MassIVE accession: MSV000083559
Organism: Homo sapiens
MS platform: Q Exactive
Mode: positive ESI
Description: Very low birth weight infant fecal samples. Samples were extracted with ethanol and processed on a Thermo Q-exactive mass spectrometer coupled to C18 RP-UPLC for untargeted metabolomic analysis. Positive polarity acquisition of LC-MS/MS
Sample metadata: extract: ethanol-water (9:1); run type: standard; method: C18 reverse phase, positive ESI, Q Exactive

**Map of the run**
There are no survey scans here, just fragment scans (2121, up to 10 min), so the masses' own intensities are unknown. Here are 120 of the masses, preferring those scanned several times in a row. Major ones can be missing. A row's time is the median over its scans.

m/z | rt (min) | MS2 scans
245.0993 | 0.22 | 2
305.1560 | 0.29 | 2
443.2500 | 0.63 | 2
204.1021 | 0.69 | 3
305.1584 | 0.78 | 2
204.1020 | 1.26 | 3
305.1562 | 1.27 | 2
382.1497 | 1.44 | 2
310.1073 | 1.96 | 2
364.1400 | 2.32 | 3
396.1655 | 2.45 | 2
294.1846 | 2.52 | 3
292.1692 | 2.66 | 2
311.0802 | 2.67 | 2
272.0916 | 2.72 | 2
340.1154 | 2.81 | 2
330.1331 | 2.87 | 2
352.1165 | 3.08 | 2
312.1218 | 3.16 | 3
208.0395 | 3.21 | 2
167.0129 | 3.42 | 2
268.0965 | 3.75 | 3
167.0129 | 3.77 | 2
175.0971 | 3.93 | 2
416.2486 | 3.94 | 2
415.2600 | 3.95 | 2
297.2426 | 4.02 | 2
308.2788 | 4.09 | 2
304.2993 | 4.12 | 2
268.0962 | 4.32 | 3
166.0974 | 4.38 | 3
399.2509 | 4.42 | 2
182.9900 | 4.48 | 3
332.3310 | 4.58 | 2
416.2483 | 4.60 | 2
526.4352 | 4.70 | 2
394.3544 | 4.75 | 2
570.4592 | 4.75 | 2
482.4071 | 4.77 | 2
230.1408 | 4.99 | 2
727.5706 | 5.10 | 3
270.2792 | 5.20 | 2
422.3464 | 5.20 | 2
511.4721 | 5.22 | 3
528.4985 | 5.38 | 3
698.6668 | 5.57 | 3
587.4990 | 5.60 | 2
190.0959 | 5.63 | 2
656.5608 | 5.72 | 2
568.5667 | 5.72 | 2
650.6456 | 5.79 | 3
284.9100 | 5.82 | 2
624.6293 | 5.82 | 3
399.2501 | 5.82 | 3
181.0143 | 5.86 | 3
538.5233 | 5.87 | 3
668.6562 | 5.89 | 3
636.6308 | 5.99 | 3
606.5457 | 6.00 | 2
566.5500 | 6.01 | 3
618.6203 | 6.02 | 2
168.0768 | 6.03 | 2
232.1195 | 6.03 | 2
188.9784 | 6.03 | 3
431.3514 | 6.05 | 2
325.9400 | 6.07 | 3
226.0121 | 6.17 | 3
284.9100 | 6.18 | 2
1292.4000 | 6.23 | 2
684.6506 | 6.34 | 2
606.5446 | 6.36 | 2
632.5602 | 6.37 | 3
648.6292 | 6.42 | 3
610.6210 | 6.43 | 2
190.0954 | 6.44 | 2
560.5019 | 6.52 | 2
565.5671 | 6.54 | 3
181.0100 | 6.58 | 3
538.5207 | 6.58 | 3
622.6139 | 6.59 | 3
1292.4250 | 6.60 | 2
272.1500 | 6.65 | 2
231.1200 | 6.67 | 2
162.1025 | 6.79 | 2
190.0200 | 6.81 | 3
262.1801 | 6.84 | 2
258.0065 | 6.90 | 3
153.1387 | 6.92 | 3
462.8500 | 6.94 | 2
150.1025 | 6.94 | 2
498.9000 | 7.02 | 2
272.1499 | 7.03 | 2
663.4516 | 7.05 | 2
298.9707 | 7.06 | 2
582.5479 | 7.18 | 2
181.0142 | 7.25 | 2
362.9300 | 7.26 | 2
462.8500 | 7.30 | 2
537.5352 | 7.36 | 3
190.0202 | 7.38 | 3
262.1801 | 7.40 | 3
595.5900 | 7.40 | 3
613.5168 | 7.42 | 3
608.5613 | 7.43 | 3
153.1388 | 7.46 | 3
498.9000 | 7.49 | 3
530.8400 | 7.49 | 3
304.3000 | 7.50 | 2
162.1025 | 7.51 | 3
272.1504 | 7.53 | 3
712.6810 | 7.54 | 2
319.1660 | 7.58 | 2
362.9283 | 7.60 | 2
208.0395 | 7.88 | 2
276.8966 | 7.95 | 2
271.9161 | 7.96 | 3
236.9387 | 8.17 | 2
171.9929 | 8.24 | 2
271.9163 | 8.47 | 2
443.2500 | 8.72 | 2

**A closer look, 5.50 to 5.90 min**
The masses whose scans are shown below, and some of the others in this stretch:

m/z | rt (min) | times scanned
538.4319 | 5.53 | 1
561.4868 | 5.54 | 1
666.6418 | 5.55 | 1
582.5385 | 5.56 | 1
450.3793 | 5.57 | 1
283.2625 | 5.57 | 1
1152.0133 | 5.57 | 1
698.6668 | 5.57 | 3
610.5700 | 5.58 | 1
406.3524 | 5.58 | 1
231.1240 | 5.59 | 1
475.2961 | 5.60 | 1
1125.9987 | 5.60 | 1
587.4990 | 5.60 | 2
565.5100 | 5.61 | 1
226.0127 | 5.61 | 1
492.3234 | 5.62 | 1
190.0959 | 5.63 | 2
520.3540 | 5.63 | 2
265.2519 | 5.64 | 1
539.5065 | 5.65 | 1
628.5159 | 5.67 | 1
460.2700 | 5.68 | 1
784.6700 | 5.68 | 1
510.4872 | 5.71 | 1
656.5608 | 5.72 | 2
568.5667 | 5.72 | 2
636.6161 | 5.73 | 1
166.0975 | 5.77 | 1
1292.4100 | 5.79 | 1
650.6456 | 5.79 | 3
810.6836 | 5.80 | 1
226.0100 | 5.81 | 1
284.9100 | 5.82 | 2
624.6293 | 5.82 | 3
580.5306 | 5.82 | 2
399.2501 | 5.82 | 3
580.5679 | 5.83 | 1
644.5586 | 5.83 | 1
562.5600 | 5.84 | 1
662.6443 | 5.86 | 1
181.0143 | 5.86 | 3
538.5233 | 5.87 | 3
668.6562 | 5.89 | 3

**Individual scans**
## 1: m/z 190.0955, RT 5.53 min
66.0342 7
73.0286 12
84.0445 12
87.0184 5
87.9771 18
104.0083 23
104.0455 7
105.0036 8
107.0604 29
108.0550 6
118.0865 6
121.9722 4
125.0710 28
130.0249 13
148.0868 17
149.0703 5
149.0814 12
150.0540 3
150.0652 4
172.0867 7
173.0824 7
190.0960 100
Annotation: Fragments with one fitting formula: 118.0865 C5H12NO2+, 84.0445 C4H6NO+, 66.0342 C4H4N+. Possible markers: 84.0445 (glutamate or glutamine fragment). Formula: undetermined. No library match.

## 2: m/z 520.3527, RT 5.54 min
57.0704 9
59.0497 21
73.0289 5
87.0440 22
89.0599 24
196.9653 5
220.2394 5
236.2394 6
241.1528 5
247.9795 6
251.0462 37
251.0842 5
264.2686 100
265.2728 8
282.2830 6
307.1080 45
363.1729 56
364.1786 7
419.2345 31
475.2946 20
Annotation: Ion formula probably C30H51NO4P+. This scan alone may not settle the call. Estimated probability 0.72.
Peak assignments: 57.0704 C4H9+; 59.0497 C3H7O+; 251.0462 C12H12O4P+; 264.2686 C18H34N+; 307.1080 C16H20O4P+; 363.1729 C20H28O4P+ (C10H23N lost); 419.2345 C24H36O4P+ (C6H15N lost); 475.2946 C28H44O4P+ (C2H7N lost)

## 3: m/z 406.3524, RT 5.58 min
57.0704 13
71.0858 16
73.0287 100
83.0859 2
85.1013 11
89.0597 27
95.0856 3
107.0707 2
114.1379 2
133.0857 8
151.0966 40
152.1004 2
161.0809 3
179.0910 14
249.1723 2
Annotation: C22H48NO5+; most likely C22H44O5 as [M+NH4]+. No structure assigned. Estimated probability 0.92.
Structure candidates for C22H44O5 [M+NH4]+, most likely first: 16% CCCCCCCCCCCCCCCOCCOCCOCCOC=O (in silico); 84% something else
Peak assignments: 57.0704 C4H9+; 71.0858 C5H11+; 73.0287 C3H5O2+; 85.1013 C6H13+; 151.0966 C6H15O4+; 179.0910 C7H15O5+

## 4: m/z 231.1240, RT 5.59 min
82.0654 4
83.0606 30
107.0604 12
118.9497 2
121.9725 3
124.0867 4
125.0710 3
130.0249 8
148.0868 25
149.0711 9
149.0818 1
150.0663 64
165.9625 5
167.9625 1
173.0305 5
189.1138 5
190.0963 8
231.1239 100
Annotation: C12H15N4O+; most likely C12H14N4O as [M+H]+. No structure assigned. This scan alone may not settle the call. Estimated probability 0.88.
Peak assignments: 82.0654 C5H8N+ (C7H7N3O lost); 83.0606 C4H7N2+ (C8H8N2O lost); 107.0604 C6H7N2+ (C6H8N2O lost); 124.0867 C6H10N3+ (C6H5NO lost); 125.0710 C6H9N2O+ (C6H6N2 lost); 148.0868 C8H10N3+ (C4H5NO lost); 149.0711 C8H9N2O+ (C4H6N2 lost); 150.0663 C7H8N3O+ (C5H7N lost); 189.1138 C10H13N4+ (C2H2O lost); 190.0963 C10H12N3O+ (C2H3N lost); 231.1239 precursor

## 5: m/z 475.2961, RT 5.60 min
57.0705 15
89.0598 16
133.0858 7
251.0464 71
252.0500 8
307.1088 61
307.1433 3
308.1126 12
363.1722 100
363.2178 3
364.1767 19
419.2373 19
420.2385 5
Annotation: C28H44O4P+; most likely C28H43O4P as [M+H]+. No structure assigned. Estimated probability 0.90.
Peak assignments: 57.0705 C4H9+; 251.0464 C12H12O4P+; 307.1088 C16H20O4P+ (C12H24 lost); 363.1722 C20H28O4P+ (C8H16 lost); 419.2373 C24H36O4P+ (C4H8 lost)

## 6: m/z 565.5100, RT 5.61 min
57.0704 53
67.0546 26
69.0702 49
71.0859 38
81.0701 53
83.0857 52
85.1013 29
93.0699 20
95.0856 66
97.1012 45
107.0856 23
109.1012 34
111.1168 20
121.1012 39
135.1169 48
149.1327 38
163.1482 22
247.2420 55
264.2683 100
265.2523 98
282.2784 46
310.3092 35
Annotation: Fragments with one fitting formula: 163.1482 C12H19+, 149.1327 C11H17+, 135.1169 C10H15+, 121.1012 C9H13+, 111.1168 C8H15+, 109.1012 C8H13+, 107.0856 C8H11+, 97.1012 C7H13+, 95.0856 C7H11+, 93.0699 C7H9+, 85.1013 C6H13+, 83.0857 C6H11+, 81.0701 C6H9+, 71.0859 C5H11+, 69.0702 C5H9+, 67.0546 C5H7+, 57.0704 C4H9+. Ranked ion formulas (unconfirmed): C38H65N2O+ 0.43. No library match.

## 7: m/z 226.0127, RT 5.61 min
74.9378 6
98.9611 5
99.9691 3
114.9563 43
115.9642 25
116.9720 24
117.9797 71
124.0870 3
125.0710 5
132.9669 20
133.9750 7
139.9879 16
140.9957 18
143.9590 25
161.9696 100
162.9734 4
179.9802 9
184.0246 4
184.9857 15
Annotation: Likely inorganic or metal-containing ion. Estimated probability 0.80.

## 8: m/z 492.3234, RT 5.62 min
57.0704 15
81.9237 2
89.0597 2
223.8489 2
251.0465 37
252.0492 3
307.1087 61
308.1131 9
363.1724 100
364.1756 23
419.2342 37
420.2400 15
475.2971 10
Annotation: Appears at about the same time as scan 5, and together they fit one molecule, C28H43O4P, as [M+H]+ there and [M+NH4]+ here. Tentatively bis(2,4-ditert-butylphenyl) hydrogen phosphate, CC(C)(C)c1ccc(OP(=O)(O)Oc2ccc(C(C)(C)C)cc2C(C)(C)C)c(C(C)(C)C)c1 (C28H43O4P, [M+NH4]+). Estimated probability 0.64. Likely class: Organic phosphoric acids and derivatives.
Structure candidates for C28H43O4P [M+NH4]+, most likely first: 64% bis(2,4-ditert-butylphenyl) hydrogen phosphate, CC(C)(C)c1ccc(OP(=O)(O)Oc2ccc(C(C)(C)C)cc2C(C)(C)C)c(C(C)(C)C)c1; 4% bis(2,6-ditert-butylphenyl) hydrogen phosphate, CC(C)(C)c1cccc(C(C)(C)C)c1OP(=O)(O)Oc1c(C(C)(C)C)cccc1C(C)(C)C; 3% bis(3,5-ditert-butylphenyl) hydrogen phosphate, CC(C)(C)c1cc(OP(=O)(O)Oc2cc(C(C)(C)C)cc(C(C)(C)C)c2)cc(C(C)(C)C)c1; 29% something else
Peak assignments: 57.0704 C4H9+; 251.0465 C12H12O4P+; 307.1087 C16H20O4P+ (C12H27N lost); 363.1724 C20H28O4P+ (C8H19N lost); 419.2342 C24H36O4P+ (C4H11N lost); 475.2971 C28H44O4P+ (NH3 lost)

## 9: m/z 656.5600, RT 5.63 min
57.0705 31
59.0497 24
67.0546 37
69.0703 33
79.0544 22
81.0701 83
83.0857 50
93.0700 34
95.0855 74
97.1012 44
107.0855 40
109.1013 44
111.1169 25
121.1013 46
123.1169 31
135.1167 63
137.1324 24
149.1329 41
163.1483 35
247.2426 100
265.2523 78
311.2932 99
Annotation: Fragments with one fitting formula: 163.1483 C12H19+, 149.1329 C11H17+, 137.1324 C10H17+, 135.1167 C10H15+, 123.1169 C9H15+, 121.1013 C9H13+, 111.1169 C8H15+, 109.1013 C8H13+, 107.0855 C8H11+, 97.1012 C7H13+, 95.0855 C7H11+, 93.0700 C7H9+, 83.0857 C6H11+, 81.0701 C6H9+, 79.0544 C6H7+, 69.0703 C5H9+, 67.0546 C5H7+, 59.0497 C3H7O+, 57.0705 C4H9+. Ranked ion formulas (unconfirmed): C42H74NO4+ 0.49. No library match.

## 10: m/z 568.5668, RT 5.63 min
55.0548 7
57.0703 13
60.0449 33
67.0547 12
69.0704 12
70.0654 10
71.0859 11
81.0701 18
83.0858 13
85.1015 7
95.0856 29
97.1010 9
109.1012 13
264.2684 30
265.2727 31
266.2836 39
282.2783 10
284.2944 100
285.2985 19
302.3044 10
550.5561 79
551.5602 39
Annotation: Likely the lipid Cer 36:0;O2 (C36H73NO3, [M+H]+). Estimated probability 0.80.
Peak assignments: 55.0548 C4H7+; 57.0703 C4H9+; 60.0449 C2H6NO+; 67.0547 C5H7+; 69.0704 C5H9+; 70.0654 C4H8N+; 71.0859 C5H11+; 81.0701 C6H9+; 83.0858 C6H11+; 85.1015 C6H13+; 95.0856 C7H11+; 97.1010 C7H13+; 109.1012 C8H13+; 264.2684 C18H34N+; 266.2836 C18H36N+; 282.2783 C18H36NO+; 284.2944 C18H38NO+; 302.3044 C18H40NO2+; 550.5561 C36H72NO2+ (H2O lost)

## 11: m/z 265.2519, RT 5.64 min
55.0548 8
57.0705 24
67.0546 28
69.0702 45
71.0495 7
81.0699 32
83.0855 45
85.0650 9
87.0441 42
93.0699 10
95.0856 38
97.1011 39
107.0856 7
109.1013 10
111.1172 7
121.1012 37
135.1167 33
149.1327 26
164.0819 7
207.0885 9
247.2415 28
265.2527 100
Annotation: Ion formula C18H33O+; adduct and structure open. Estimated probability 1.00. Likely class: Fatty Acyls.
Peak assignments: 55.0548 C4H7+; 57.0705 C4H9+; 67.0546 C5H7+ (C13H26O lost); 69.0702 C5H9+ (C13H24O lost); 71.0495 C4H7O+ (C14H26 lost); 81.0699 C6H9+ (C12H24O lost); 83.0855 C6H11+ (C12H22O lost); 85.0650 C5H9O+ (C13H24 lost); 93.0699 C7H9+ (C11H24O lost); 95.0856 C7H11+ (C11H22O lost); 97.1011 C7H13+ (C11H20O lost); 107.0856 C8H11+ (C10H22O lost); 109.1013 C8H13+ (C10H20O lost); 111.1172 C8H15+ (C10H18O lost); 121.1012 C9H13+ (C9H20O lost); 135.1167 C10H15+ (C8H18O lost); 149.1327 C11H17+ (C7H16O lost); 247.2415 C18H31+ (H2O lost); 265.2527 precursor

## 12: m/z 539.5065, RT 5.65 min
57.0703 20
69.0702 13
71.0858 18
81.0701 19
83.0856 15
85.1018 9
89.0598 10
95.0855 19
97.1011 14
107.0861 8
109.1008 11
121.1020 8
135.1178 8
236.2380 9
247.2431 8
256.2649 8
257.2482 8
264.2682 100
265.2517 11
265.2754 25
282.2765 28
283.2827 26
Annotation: Fragments with one fitting formula: 135.1178 C10H15+, 121.1020 C9H13+, 109.1008 C8H13+, 107.0861 C8H11+, 97.1011 C7H13+, 95.0855 C7H11+, 89.0598 C4H9O2+, 85.1018 C6H13+, 83.0856 C6H11+, 81.0701 C6H9+, 71.0858 C5H11+, 69.0702 C5H9+, 57.0703 C4H9+. Formula: undetermined. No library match.

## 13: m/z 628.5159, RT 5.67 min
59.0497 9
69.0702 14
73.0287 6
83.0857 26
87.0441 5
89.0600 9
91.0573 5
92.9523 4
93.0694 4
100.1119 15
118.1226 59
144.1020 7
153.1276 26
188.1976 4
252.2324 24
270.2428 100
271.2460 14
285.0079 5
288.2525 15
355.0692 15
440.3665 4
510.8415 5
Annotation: C36H70NO7+; most likely C36H69NO7 as [M+H]+. No structure assigned. Estimated probability 0.96.
Structure candidates for C36H69NO7 [M+H]+, most likely first: 16% CCCCCCCC(O)CC(=O)OC(CCCCCCC)CC(=O)OC(CCCCCCC)CC(=O)NC(CO)CC(C)C (in silico); 84% something else
Peak assignments: 59.0497 C3H7O+; 69.0702 C5H9+; 73.0287 C3H5O2+; 83.0857 C6H11+; 87.0441 C4H7O2+; 93.0694 C7H9+; 100.1119 C6H14N+; 118.1226 C6H16NO+; 144.1020 C7H14NO2+; 153.1276 C10H17O+; 252.2324 C16H30NO+; 270.2428 C16H32NO2+; 288.2525 C16H34NO3+

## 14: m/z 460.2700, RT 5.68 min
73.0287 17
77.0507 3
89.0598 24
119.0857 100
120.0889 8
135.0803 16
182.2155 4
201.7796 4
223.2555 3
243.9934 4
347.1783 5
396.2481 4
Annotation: Fragments with one fitting formula: 119.0857 C9H11+, 89.0598 C4H9O2+, 73.0287 C3H5O2+. Possible markers: 89.0598 (polyethylene glycol unit). Formula: undetermined. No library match.

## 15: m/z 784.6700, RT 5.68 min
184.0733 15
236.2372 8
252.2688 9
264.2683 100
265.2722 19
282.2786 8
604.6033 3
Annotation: [M+H]+ of HexCer 18:1;O2/22:0, C46H89NO8 (rule-based lipid annotation).
Peak assignments: 236.2372 C16H30N+; 252.2688 C17H34N+; 264.2683 C18H34N+; 282.2786 C18H36NO+

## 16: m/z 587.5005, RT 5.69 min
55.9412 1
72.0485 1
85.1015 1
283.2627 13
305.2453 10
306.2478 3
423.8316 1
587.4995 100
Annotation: Ion formula C36H68NaO4+; adduct and structure open. Estimated probability 0.93.
Peak assignments: 85.1015 C6H13+; 283.2627 C18H35O2+; 587.4995 precursor

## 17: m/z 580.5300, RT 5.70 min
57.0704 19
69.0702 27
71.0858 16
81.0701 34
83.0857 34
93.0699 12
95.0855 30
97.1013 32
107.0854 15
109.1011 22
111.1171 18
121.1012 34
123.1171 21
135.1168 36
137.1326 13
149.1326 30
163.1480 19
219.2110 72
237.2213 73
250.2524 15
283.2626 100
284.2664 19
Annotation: Ion formula probably C36H70NO4+. Estimated probability 0.77.
Peak assignments: 57.0704 C4H9+; 69.0702 C5H9+; 71.0858 C5H11+; 81.0701 C6H9+; 83.0857 C6H11+; 93.0699 C7H9+; 95.0855 C7H11+; 97.1013 C7H13+; 107.0854 C8H11+; 109.1011 C8H13+; 111.1171 C8H15+; 121.1012 C9H13+; 123.1171 C9H15+; 135.1168 C10H15+; 137.1326 C10H17+; 149.1326 C11H17+; 163.1480 C12H19+; 219.2110 C16H27+; 237.2213 C16H29O+; 250.2524 C17H32N+; 283.2626 C18H35O2+

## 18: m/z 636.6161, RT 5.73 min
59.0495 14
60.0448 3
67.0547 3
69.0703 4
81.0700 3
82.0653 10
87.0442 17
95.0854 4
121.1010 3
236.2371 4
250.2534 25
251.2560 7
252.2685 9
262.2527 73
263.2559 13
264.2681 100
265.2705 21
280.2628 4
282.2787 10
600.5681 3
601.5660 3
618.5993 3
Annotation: Fragments with one fitting formula: 87.0442 C4H7O2+, 82.0653 C5H8N+, 59.0495 C3H7O+. Formula: undetermined. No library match.

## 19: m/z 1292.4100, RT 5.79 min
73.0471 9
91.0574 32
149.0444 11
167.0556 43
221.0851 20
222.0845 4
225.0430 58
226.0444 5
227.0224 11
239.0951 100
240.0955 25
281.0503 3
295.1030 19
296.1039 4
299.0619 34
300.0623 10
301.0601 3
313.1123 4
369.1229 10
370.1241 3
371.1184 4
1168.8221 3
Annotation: Likely siloxane background ion. Estimated probability 0.95.

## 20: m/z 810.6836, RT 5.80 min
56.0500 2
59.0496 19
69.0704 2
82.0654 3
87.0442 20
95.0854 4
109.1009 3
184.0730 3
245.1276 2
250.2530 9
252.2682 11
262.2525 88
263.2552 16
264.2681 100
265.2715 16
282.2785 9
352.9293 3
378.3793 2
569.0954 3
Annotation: [M+H]+ of HexCer 42:2;O2, C48H91NO8 (rule-based lipid annotation). Sum composition; the individual chains are not resolved.
Peak assignments: 59.0496 C3H7O+; 87.0442 C4H7O2+; 250.2530 C17H32N+; 252.2682 C17H34N+; 262.2525 C18H32N+; 264.2681 C18H34N+; 282.2785 C18H36NO+

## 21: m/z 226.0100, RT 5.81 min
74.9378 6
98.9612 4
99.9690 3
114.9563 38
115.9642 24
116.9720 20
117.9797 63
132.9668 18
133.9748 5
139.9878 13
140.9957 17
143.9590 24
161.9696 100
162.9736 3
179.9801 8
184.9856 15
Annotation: Likely inorganic or metal-containing ion. Estimated probability 0.80.

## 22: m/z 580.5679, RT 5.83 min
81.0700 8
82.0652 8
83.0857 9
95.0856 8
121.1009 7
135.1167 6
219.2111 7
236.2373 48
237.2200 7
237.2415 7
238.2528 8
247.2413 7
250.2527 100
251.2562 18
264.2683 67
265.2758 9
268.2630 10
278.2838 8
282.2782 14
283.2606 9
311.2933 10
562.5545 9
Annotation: Lipid: Cer 37:1;O2 (C37H73NO3, [M+H]+). Only the total of carbons and double bonds is known.
Peak assignments: 81.0700 C6H9+; 82.0652 C5H8N+; 83.0857 C6H11+; 95.0856 C7H11+; 121.1009 C9H13+; 135.1167 C10H15+; 219.2111 C16H27+; 236.2373 C16H30N+; 237.2200 C16H29O+; 238.2528 C16H32N+; 247.2413 C18H31+; 250.2527 C17H32N+; 264.2683 C18H34N+; 268.2630 C17H34NO+; 278.2838 C19H36N+; 282.2782 C18H36NO+; 311.2933 C20H39O2+; 562.5545 C37H72NO2+ (H2O lost)

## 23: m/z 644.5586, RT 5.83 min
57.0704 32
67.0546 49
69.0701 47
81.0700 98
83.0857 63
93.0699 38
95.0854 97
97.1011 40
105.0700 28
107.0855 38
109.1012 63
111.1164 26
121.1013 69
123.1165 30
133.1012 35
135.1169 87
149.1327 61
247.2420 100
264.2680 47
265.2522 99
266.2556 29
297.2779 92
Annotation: Ion formula probably C41H74NO4+. Estimated probability 0.78.
Peak assignments: 57.0704 C4H9+; 67.0546 C5H7+; 69.0701 C5H9+; 81.0700 C6H9+; 83.0857 C6H11+; 93.0699 C7H9+; 95.0854 C7H11+; 97.1011 C7H13+; 105.0700 C8H9+; 107.0855 C8H11+; 109.1012 C8H13+; 111.1164 C8H15+; 121.1013 C9H13+; 123.1165 C9H15+; 133.1012 C10H13+; 135.1169 C10H15+; 149.1327 C11H17+; 247.2420 C18H31+; 264.2680 C18H34N+; 265.2522 C18H33O+; 297.2779 C19H37O2+

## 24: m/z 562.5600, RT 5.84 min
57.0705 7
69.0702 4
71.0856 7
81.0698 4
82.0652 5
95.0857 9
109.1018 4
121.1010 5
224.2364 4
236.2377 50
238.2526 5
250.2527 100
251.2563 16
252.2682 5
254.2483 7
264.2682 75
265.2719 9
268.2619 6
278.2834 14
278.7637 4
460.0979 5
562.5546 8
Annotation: Elutes with scan 22, and the two masses fit one molecule, C37H73NO3, as [M+H]+ there and [M+H-H2O]+ here. So this ion is probably C37H72NO2+.
Peak assignments: 57.0705 C4H9+; 69.0702 C5H9+; 71.0856 C5H11+; 82.0652 C5H8N+; 95.0857 C7H11+; 109.1018 C8H13+; 121.1010 C9H13+; 224.2364 C15H30N+; 236.2377 C16H30N+; 238.2526 C16H32N+; 250.2527 C17H32N+; 252.2682 C17H34N+; 254.2483 C16H32NO+; 264.2682 C18H34N+; 268.2619 C17H34NO+; 278.2834 C19H36N+; 562.5546 precursor

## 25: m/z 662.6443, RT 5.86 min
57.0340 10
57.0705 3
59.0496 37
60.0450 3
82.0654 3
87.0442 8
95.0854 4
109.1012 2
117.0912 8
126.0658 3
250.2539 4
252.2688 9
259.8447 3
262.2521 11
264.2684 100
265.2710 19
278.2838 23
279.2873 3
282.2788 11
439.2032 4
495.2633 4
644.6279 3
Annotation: The fragments point to ceramide: Cer 18:1;O2/25:1, C43H83NO3, [M+H]+. Double-bond positions are not determined.
Peak assignments: 57.0340 C3H5O+; 59.0496 C3H7O+; 87.0442 C4H7O2+; 117.0912 C6H13O2+; 252.2688 C17H34N+; 262.2521 C18H32N+; 264.2684 C18H34N+; 278.2838 C19H36N+; 282.2788 C18H36NO+

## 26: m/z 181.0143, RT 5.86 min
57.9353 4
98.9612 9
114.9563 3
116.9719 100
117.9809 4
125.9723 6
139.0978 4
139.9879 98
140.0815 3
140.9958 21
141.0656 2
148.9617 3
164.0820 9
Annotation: Likely inorganic or metal-containing ion. Estimated probability 0.80.

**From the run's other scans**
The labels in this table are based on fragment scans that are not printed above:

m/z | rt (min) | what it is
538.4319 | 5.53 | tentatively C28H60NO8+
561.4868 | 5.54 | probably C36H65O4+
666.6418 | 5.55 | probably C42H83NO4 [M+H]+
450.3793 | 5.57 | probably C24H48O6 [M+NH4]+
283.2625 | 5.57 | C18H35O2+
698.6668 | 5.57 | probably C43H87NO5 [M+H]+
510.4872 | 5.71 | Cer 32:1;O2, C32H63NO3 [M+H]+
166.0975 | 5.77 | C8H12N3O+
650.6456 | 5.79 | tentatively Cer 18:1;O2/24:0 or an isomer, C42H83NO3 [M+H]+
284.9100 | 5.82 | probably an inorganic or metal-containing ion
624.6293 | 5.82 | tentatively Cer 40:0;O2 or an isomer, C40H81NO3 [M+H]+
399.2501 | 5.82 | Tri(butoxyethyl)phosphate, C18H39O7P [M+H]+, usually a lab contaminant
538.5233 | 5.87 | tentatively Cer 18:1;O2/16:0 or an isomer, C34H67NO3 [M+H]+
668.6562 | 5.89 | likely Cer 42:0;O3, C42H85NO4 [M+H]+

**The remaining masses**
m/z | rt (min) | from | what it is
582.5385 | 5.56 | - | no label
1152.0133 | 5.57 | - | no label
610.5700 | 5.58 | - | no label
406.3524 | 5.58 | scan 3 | probably C22H44O5 [M+NH4]+
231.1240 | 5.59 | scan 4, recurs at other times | probably C12H14N4O [M+H]+ (perhaps background, or a peak's tail)
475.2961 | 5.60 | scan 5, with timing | probably [M+H]+ of the molecule that gives 492.3234 (C28H43O4P), usually a lab contaminant
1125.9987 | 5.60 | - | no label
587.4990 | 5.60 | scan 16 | C36H68NaO4+
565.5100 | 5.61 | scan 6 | no label
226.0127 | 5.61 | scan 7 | probably an inorganic or metal-containing ion
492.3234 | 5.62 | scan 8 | tentatively bis(2,4-ditert-butylphenyl) hydrogen phosphate, C28H43O4P [M+NH4]+, usually a lab contaminant
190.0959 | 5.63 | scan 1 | no label
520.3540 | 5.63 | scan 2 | tentatively C30H51NO4P+
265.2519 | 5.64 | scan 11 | C18H33O+
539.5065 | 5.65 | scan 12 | no label
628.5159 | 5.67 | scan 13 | probably C36H69NO7 [M+H]+
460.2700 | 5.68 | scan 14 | no label
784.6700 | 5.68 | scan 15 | HexCer 18:1;O2/22:0, C46H89NO8 [M+H]+
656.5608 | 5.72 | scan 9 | no label
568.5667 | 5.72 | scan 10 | likely Cer 36:0;O2, C36H73NO3 [M+H]+
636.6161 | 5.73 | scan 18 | no label
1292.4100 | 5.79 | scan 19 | probably a siloxane background ion
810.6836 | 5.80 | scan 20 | HexCer 42:2;O2, C48H91NO8 [M+H]+
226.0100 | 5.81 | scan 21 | probably an inorganic or metal-containing ion
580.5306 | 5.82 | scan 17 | tentatively C36H70NO4+
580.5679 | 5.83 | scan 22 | Cer 37:1;O2, C37H73NO3 [M+H]+
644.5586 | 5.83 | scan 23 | tentatively C41H74NO4+
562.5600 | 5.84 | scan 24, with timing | probably [M+H-H2O]+ of the molecule that gives 580.5679 (Cer 37:1;O2)
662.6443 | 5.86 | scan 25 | Cer 18:1;O2/25:1, C43H83NO3 [M+H]+
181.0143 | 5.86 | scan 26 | probably an inorganic or metal-containing ion

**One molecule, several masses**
- At 5.62 min, 2 masses probably come from one molecule, tentatively bis(2,4-ditert-butylphenyl) hydrogen phosphate (C28H43O4P), usually a lab contaminant: 492.3234 [M+NH4]+ and 475.2961 [M+H]+.
- At 5.83 min, 2 masses probably come from one molecule, Cer 37:1;O2 (C37H73NO3): 580.5679 [M+H]+ and 562.5600 [M+H-H2O]+.